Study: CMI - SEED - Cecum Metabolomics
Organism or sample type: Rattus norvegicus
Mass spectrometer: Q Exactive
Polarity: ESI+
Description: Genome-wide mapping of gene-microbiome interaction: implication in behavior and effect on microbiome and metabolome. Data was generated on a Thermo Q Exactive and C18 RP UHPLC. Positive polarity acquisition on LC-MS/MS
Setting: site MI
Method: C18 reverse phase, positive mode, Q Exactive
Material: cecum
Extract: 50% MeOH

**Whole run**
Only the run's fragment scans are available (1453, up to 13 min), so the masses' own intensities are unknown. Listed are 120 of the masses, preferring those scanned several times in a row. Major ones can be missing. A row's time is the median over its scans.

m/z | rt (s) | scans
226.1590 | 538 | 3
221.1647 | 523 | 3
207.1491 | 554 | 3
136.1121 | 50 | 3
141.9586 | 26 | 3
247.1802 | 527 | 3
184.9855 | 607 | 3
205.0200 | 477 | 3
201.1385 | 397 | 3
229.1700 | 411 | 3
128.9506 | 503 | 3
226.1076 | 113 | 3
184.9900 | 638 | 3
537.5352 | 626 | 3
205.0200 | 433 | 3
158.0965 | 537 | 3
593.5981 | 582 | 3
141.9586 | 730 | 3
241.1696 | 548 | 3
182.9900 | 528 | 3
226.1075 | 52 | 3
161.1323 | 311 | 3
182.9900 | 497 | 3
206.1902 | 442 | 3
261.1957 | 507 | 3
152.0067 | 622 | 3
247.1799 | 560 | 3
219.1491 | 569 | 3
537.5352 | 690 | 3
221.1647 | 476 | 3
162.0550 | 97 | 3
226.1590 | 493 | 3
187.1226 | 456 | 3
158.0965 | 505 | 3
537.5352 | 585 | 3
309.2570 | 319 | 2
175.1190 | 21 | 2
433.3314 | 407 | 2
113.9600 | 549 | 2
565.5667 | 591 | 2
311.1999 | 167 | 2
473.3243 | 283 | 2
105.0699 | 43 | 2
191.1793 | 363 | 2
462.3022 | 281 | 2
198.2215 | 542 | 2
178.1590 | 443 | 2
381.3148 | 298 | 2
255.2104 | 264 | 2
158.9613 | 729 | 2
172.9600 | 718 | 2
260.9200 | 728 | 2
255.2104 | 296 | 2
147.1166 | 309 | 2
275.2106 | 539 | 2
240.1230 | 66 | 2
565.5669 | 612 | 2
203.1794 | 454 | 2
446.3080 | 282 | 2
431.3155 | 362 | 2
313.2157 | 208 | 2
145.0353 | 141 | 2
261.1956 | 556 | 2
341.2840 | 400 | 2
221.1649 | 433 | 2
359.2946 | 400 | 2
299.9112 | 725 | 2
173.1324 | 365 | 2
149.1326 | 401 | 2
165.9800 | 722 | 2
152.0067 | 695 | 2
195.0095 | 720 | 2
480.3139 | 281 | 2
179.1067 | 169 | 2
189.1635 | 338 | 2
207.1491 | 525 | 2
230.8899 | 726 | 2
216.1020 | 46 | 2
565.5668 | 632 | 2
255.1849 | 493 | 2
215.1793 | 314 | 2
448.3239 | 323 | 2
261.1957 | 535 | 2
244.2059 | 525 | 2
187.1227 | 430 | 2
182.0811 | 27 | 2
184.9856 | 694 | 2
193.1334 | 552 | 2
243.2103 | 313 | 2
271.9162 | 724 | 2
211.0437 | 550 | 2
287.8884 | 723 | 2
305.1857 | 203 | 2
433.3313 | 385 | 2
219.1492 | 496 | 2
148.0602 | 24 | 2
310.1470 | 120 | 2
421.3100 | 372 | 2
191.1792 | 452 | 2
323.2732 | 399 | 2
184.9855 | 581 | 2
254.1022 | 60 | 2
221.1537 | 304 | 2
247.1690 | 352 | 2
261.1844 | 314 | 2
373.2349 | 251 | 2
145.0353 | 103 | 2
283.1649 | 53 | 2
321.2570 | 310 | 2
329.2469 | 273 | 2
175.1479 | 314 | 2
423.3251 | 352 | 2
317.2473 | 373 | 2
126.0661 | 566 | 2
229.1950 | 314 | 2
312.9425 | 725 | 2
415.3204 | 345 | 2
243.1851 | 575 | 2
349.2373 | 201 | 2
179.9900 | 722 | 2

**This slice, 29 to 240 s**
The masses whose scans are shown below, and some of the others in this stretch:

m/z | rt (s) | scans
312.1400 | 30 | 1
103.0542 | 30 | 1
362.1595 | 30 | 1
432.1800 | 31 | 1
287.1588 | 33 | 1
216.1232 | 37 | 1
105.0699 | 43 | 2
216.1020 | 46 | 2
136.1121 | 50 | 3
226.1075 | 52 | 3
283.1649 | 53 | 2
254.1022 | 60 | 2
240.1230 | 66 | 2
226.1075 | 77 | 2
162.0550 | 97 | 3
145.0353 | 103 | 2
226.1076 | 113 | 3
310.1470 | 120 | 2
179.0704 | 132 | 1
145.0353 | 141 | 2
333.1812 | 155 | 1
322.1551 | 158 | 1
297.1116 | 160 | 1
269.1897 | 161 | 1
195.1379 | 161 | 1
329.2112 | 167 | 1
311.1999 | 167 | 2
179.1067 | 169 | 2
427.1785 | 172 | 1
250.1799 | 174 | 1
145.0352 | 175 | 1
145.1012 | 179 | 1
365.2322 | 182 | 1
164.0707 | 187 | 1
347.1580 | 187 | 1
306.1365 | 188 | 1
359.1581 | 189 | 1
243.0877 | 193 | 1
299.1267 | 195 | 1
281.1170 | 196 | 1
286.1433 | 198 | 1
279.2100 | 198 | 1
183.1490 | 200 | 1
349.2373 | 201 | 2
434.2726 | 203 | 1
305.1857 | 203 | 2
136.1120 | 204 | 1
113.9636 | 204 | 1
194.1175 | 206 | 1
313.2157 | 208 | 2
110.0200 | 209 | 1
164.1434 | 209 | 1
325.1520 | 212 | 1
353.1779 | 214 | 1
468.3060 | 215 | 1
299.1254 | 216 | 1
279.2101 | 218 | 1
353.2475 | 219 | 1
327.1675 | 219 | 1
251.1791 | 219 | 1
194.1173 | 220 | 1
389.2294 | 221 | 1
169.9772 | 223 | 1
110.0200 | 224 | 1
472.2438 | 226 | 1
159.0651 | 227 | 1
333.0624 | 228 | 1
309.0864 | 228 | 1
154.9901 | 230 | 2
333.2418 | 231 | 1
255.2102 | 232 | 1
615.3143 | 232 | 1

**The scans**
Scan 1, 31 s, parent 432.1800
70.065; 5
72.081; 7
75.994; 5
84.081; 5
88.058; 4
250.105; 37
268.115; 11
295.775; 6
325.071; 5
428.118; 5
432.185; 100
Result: Low-mass fragments fit 84.081 C5H10N+, 72.081 C4H10N+, 70.065 C4H8N+. Tentative formulas, best first: C18H30N3O7S+ 0.14. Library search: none.

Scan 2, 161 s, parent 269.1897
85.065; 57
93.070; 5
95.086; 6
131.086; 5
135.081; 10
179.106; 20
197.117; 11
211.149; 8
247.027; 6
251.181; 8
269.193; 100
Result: Low-mass fragments fit 135.081 C9H11O+, 93.070 C7H9+, 85.065 C5H9O+. No formula scored well. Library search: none.

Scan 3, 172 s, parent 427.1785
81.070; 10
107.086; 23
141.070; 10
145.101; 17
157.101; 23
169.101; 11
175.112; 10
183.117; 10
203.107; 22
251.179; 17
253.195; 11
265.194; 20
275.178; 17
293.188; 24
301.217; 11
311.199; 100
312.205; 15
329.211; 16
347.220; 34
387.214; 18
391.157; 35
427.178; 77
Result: Precursor loses 2 H2O to 391.157. Low-mass fragments fit 169.101 C13H13+, 157.101 C12H13+, 145.101 C11H13+, 141.070 C11H9+, 107.086 C8H11+, 81.070 C6H9+. No formula scored well. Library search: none.

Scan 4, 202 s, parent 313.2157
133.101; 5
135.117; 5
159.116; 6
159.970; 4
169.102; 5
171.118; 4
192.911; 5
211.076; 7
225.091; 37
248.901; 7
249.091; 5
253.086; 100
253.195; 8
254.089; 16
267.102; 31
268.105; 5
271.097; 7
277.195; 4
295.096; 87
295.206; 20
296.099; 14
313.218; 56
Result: Composition C21H29O2+; not identified further. This scan alone may not settle the call. Much of the strong signal is not assigned to this ion.

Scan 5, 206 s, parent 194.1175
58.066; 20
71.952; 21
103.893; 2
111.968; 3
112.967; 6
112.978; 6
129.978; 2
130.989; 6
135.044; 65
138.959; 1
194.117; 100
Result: C11H16NO2+; most likely C11H16NO2 as [M]+. No structure assigned.
Peak formulas, by exact mass: 58.066 = C3H8N+ | 135.044 = C8H7O2+ (loss of C3H9N) | 194.117 = C11H16NO2+ (precursor)
Ranked candidates for C11H16NO2 [M]+: (4-carboxyphenyl)methyl-trimethylazanium, C[N+](C)(C)Cc1ccc(C(=O)O)cc1: 0.48 | (3-carboxyphenyl)methyl-trimethylazanium, C[N+](C)(C)Cc1cccc(C(=O)O)c1: 0.03 | not listed: 0.49

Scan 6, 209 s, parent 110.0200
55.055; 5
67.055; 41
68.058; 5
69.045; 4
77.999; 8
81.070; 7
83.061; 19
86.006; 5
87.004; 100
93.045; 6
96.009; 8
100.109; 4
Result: Reads as inorganic or metal-containing ion. This scan alone may not settle the call.

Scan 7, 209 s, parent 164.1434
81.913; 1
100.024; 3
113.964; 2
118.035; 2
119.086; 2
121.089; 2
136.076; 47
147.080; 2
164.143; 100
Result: Composition C11H18N+; not identified further. This scan alone may not settle the call.

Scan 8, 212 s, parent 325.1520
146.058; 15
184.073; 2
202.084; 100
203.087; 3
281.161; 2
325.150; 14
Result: C17H22N2NaO3+; most likely C17H22N2O3 as [M+Na]+. No structure assigned.
Peak formulas, by exact mass: 146.058 = C7H9NNaO+ | 202.084 = C10H13NNaO2+ | 325.150 = C17H22N2NaO3+ (precursor)

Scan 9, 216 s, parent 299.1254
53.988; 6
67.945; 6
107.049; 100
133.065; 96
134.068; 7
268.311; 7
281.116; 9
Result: Tentative formulas, best first: C11H24O7P+ 0.70; C16H20NaO4+ 0.18. The first would be C11H23O7P as [M+H]+. If C11H24O7P+: peaks explained: 281.116 C11H22O6P+, 133.065 C9H9O+, 107.049 C7H7O+. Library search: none.

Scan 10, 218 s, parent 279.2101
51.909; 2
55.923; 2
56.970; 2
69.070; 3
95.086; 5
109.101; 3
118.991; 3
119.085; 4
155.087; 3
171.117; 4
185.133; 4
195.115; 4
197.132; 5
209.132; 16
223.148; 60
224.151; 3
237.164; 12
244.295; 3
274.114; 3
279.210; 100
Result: Best ion formula, uncertain: C21H27+. This scan alone may not settle the call.
Peak formulas, by exact mass: 69.070 = C5H9+ | 95.086 = C7H11+ | 109.101 = C8H13+ | 119.085 = C9H11+ | 171.117 = C13H15+ | 185.133 = C14H17+ (loss of C7H10) | 197.132 = C15H17+ (loss of C6H10) | 209.132 = C16H17+ (loss of C5H10) | 223.148 = C17H19+ (loss of C4H8) | 237.164 = C18H21+ (loss of C3H6) | 279.210 = C21H27+ (precursor)

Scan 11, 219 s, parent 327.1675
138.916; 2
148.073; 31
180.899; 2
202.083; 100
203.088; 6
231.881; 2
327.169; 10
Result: Best ion formula, uncertain: C17H24N2NaO3+.
Peak formulas, by exact mass: 148.073 = C7H11NNaO+ | 202.083 = C10H13NNaO2+ | 327.169 = C17H24N2NaO3+ (precursor)

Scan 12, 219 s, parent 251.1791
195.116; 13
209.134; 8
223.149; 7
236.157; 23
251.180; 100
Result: Best ion formula, uncertain: C19H23+. This scan alone may not settle the call.

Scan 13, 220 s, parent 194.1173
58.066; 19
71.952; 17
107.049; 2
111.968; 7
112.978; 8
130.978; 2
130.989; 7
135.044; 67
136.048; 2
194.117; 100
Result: C11H16NO2+; most likely C11H16NO2 as [M]+. No structure assigned.
Peak formulas, by exact mass: 58.066 = C3H8N+ | 135.044 = C8H7O2+ (loss of C3H9N) | 194.117 = C11H16NO2+ (precursor)
Ranked candidates for C11H16NO2 [M]+: (4-carboxyphenyl)methyl-trimethylazanium, C[N+](C)(C)Cc1ccc(C(=O)O)cc1: 0.48 | (3-carboxyphenyl)methyl-trimethylazanium, C[N+](C)(C)Cc1cccc(C(=O)O)c1: 0.03 | not listed: 0.49

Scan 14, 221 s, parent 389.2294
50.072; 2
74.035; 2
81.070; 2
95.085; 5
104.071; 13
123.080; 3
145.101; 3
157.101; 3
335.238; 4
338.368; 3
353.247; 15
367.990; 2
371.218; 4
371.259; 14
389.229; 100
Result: Best ion formula, uncertain: C21H34NaO5+. This scan alone may not settle the call.

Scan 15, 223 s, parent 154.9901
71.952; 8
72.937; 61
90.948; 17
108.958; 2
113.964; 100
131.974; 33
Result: Reads as inorganic or metal-containing ion.

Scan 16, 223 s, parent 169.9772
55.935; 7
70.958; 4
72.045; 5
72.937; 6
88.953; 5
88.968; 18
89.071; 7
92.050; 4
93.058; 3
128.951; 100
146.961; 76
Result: Reads as inorganic or metal-containing ion.

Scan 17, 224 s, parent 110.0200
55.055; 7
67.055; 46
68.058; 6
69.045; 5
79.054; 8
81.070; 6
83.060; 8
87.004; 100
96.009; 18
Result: No formula scored well. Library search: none.

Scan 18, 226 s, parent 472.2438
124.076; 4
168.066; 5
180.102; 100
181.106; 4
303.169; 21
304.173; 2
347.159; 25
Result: Best ion formula, uncertain: C25H34N3O6+. Another ion of the same compound would help confirm this.
Peak formulas, by exact mass: 168.066 = C8H10NO3+ | 180.102 = C10H14NO2+ | 347.159 = C18H23N2O5+

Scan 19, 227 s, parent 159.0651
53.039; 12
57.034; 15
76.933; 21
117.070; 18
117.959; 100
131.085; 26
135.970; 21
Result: Reads as inorganic or metal-containing ion. This scan alone may not settle the call.

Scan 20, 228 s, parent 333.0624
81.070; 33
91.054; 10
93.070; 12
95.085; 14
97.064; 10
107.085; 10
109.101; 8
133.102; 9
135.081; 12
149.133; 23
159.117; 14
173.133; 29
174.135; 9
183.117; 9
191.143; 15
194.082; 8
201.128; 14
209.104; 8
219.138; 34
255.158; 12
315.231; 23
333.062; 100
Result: Composition C12H14N4NaO4S+; not identified further. Another ion of the same compound would help confirm this.

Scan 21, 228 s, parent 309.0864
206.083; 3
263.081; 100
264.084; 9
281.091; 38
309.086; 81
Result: Likely Flazin, O=C(O)c1cc2c([nH]c3ccccc32)c(-c2ccc(CO)o2)n1 (C17H12N2O4, [M+H]+).
Peak formulas, by exact mass: 263.081 = C16H11N2O2+ (loss of CH2O2) | 281.091 = C16H13N2O3+ (loss of CO) | 309.086 = C17H13N2O4+ (precursor)
Ranked candidates for C17H12N2O4 [M+H]+: Flazin, O=C(O)c1cc2c([nH]c3ccccc32)c(-c2ccc(CO)o2)n1: 0.74 | not listed: 0.26

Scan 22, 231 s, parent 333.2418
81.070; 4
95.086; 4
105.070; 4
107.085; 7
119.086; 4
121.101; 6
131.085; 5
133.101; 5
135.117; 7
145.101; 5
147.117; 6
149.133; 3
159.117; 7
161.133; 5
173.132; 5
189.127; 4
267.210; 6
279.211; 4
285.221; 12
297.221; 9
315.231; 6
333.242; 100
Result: [M+H]+ of C21H32O3; a weak lead is Alfaxalone, CC(=O)C1CCC2C3CCC4CC(O)CCC4(C)C3C(=O)CC12C or something close to it. Likely class: Steroids and steroid derivatives.
Peak formulas, by exact mass: 81.070 = C6H9+ | 95.086 = C7H11+ | 105.070 = C8H9+ | 107.085 = C8H11+ | 119.086 = C9H11+ | 121.101 = C9H13+ | 131.085 = C10H11+ | 133.101 = C10H13+ | 135.117 = C10H15+ | 145.101 = C11H13+ | 147.117 = C11H15+ | 149.133 = C11H17+ | 159.117 = C12H15+ | 161.133 = C12H17+ | 173.132 = C13H17+ | 189.127 = C13H17O+ | 267.210 = C20H27+ | 279.211 = C21H27+ (loss of 3 H2O) | 285.221 = C20H29O+ (loss of CH4O2) | 297.221 = C21H29O+ (loss of 2 H2O) | 315.231 = C21H31O2+ (loss of H2O) | 333.242 = C21H33O3+ (precursor)
Ranked candidates for C21H32O3 [M+H]+: Alfaxalone, CC(=O)C1CCC2C3CCC4CC(O)CCC4(C)C3C(=O)CC12C: 0.47 | CC(=O)C1CCC2C3CCC4CC(O)CCC4(C)C3C3OC3C12C: 0.06 | not listed: 0.47

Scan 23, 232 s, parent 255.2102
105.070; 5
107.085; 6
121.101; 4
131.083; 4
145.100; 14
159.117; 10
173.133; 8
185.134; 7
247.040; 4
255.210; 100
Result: [M+H-2H2O]+ of C19H30O2; probably Androsterone, CC12CCC3C(CCC4CC(O)CCC43C)C1CCC2=O or a near isomer. Likely class: Steroids and steroid derivatives.
Peak formulas, by exact mass: 105.070 = C8H9+ | 107.085 = C8H11+ | 121.101 = C9H13+ | 145.100 = C11H13+ | 159.117 = C12H15+ (loss of C7H12) | 173.133 = C13H17+ (loss of C6H10) | 255.210 = C19H27+ (precursor)
Ranked candidates for C19H30O2 [M+H-2H2O]+: Androsterone, CC12CCC3C(CCC4CC(O)CCC43C)C1CCC2=O: 0.48 | 3-Hydroxyandrostan-16-one, CC12CCC3C(CCC4CC(O)CCC43C)C1CC(=O)C2: 0.04 | not listed: 0.48

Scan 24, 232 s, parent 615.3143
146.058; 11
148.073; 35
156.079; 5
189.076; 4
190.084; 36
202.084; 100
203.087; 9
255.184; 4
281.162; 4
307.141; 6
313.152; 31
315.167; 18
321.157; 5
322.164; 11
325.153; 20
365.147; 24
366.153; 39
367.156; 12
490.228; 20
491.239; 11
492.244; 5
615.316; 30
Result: [M+Na]+ of C33H44N4O6; best candidate, uncertain: Urobilinogen, CCC1=C(C)C(Cc2[nH]c(Cc3[nH]c(CC4NC(=O)C(C)=C4CC)c(C)c3CCC(=O)O)c(CCC(=O)O)c2C)NC1=O. Likely class: Tetrapyrroles and derivatives.
Peak formulas, by exact mass: 146.058 = C7H9NNaO+ | 148.073 = C7H11NNaO+ | 156.079 = C9H11NNa+ | 190.084 = C9H13NNaO2+ | 202.084 = C10H13NNaO2+ | 255.184 = C15H24N2Na+ | 307.141 = C17H20N2NaO2+ | 313.152 = C16H22N2NaO3+ | 322.164 = C17H24NO5+ | 325.153 = C17H22N2NaO3+ | 365.147 = C19H22N2NaO4+ | 366.153 = C16H22N4O6+• | 491.239 = C28H36NaO6+ | 615.316 = C33H44N4NaO6+ (precursor)
Ranked candidates for C33H44N4O6 [M+Na]+: Urobilinogen, CCC1=C(C)C(Cc2[nH]c(Cc3[nH]c(CC4NC(=O)C(C)=C4CC)c(C)c3CCC(=O)O)c(CCC(=O)O)c2C)NC1=O: 0.63 | CCC1=C(C)C(Cc2[nH]c(Cc3[nH]c(CC4NC(=O)C(CC)=C4C)c(C)c3CCC(=O)O)c(CCC(=O)O)c2C)NC1=O: 0.04 | not listed: 0.33

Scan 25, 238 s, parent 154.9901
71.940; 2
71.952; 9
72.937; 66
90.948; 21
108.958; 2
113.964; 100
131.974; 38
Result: Reads as inorganic or metal-containing ion.

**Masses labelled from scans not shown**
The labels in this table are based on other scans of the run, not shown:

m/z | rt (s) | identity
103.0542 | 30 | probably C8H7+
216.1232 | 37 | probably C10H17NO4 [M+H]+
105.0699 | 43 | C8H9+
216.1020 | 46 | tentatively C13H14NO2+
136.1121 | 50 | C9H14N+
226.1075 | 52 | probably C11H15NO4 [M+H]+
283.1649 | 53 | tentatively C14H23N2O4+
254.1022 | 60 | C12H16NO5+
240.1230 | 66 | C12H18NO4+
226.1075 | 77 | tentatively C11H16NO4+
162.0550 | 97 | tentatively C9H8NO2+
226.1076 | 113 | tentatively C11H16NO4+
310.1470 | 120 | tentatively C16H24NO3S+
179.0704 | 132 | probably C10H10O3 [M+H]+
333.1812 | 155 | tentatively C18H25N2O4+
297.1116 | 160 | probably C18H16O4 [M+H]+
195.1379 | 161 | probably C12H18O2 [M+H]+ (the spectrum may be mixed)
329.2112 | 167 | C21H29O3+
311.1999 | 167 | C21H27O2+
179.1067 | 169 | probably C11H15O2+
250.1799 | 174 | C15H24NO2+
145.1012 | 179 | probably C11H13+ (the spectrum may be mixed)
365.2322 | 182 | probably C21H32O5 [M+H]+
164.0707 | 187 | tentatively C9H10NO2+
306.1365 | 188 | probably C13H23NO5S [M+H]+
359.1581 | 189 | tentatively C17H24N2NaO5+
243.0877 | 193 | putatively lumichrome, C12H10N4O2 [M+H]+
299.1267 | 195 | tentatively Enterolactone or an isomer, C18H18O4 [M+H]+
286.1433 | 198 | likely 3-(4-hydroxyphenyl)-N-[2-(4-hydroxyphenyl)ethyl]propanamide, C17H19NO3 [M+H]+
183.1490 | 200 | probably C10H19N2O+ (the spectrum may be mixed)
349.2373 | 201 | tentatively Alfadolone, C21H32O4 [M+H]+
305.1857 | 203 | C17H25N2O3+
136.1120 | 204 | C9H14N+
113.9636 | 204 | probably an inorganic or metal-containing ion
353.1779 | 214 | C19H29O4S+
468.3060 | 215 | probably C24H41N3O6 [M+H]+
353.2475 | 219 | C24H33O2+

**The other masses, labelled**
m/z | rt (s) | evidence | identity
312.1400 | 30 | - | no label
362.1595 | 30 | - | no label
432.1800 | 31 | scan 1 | no label
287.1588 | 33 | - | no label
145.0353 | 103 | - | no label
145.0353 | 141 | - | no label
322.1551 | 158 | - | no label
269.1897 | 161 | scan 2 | no label
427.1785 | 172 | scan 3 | no label
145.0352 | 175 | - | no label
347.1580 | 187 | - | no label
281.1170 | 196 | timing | probably [M+H-H2O]+ of the molecule that gives 299.1267 (tentatively Enterolactone or an isomer)
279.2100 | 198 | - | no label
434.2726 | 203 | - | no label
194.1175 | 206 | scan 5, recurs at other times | probably C11H16NO2 [M]+ (perhaps background, or a peak's tail)
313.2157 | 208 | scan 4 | probably C21H29O2+ (the spectrum may be mixed)
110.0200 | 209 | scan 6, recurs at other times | probably an inorganic or metal-containing ion (perhaps background, or a peak's tail)
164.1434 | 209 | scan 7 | probably C11H18N+
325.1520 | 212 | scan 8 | probably C17H22N2O3 [M+Na]+
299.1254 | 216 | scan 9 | no label
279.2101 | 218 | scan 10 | tentatively C21H27+
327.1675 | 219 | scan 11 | tentatively C17H24N2NaO3+
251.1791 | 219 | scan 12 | tentatively C19H23+
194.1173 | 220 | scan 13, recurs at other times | probably C11H16NO2 [M]+ (perhaps background, or a peak's tail)
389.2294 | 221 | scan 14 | tentatively C21H34NaO5+
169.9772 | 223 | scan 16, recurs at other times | probably an inorganic or metal-containing ion (perhaps background, or a peak's tail)
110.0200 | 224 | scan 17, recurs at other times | no label (perhaps background, or a peak's tail)
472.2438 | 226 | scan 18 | tentatively C25H34N3O6+
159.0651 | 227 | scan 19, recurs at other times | probably an inorganic or metal-containing ion (perhaps background, or a peak's tail)
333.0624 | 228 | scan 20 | probably C12H14N4NaO4S+
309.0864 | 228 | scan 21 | likely Flazin, C17H12N2O4 [M+H]+
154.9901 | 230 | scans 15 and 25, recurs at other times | probably an inorganic or metal-containing ion (perhaps background, or a peak's tail)
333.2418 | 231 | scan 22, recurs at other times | tentatively Alfaxalone or an isomer, C21H32O3 [M+H]+ (perhaps background, or a peak's tail)
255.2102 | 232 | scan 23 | likely Androsterone or an isomer, C19H30O2 [M+H-2H2O]+
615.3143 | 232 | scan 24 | tentatively Urobilinogen, C33H44N4O6 [M+Na]+

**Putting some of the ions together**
- At 195 s, 2 masses probably come from one molecule, tentatively Enterolactone or an isomer (C18H18O4): 299.1267 [M+H]+ and 281.1170 [M+H-H2O]+.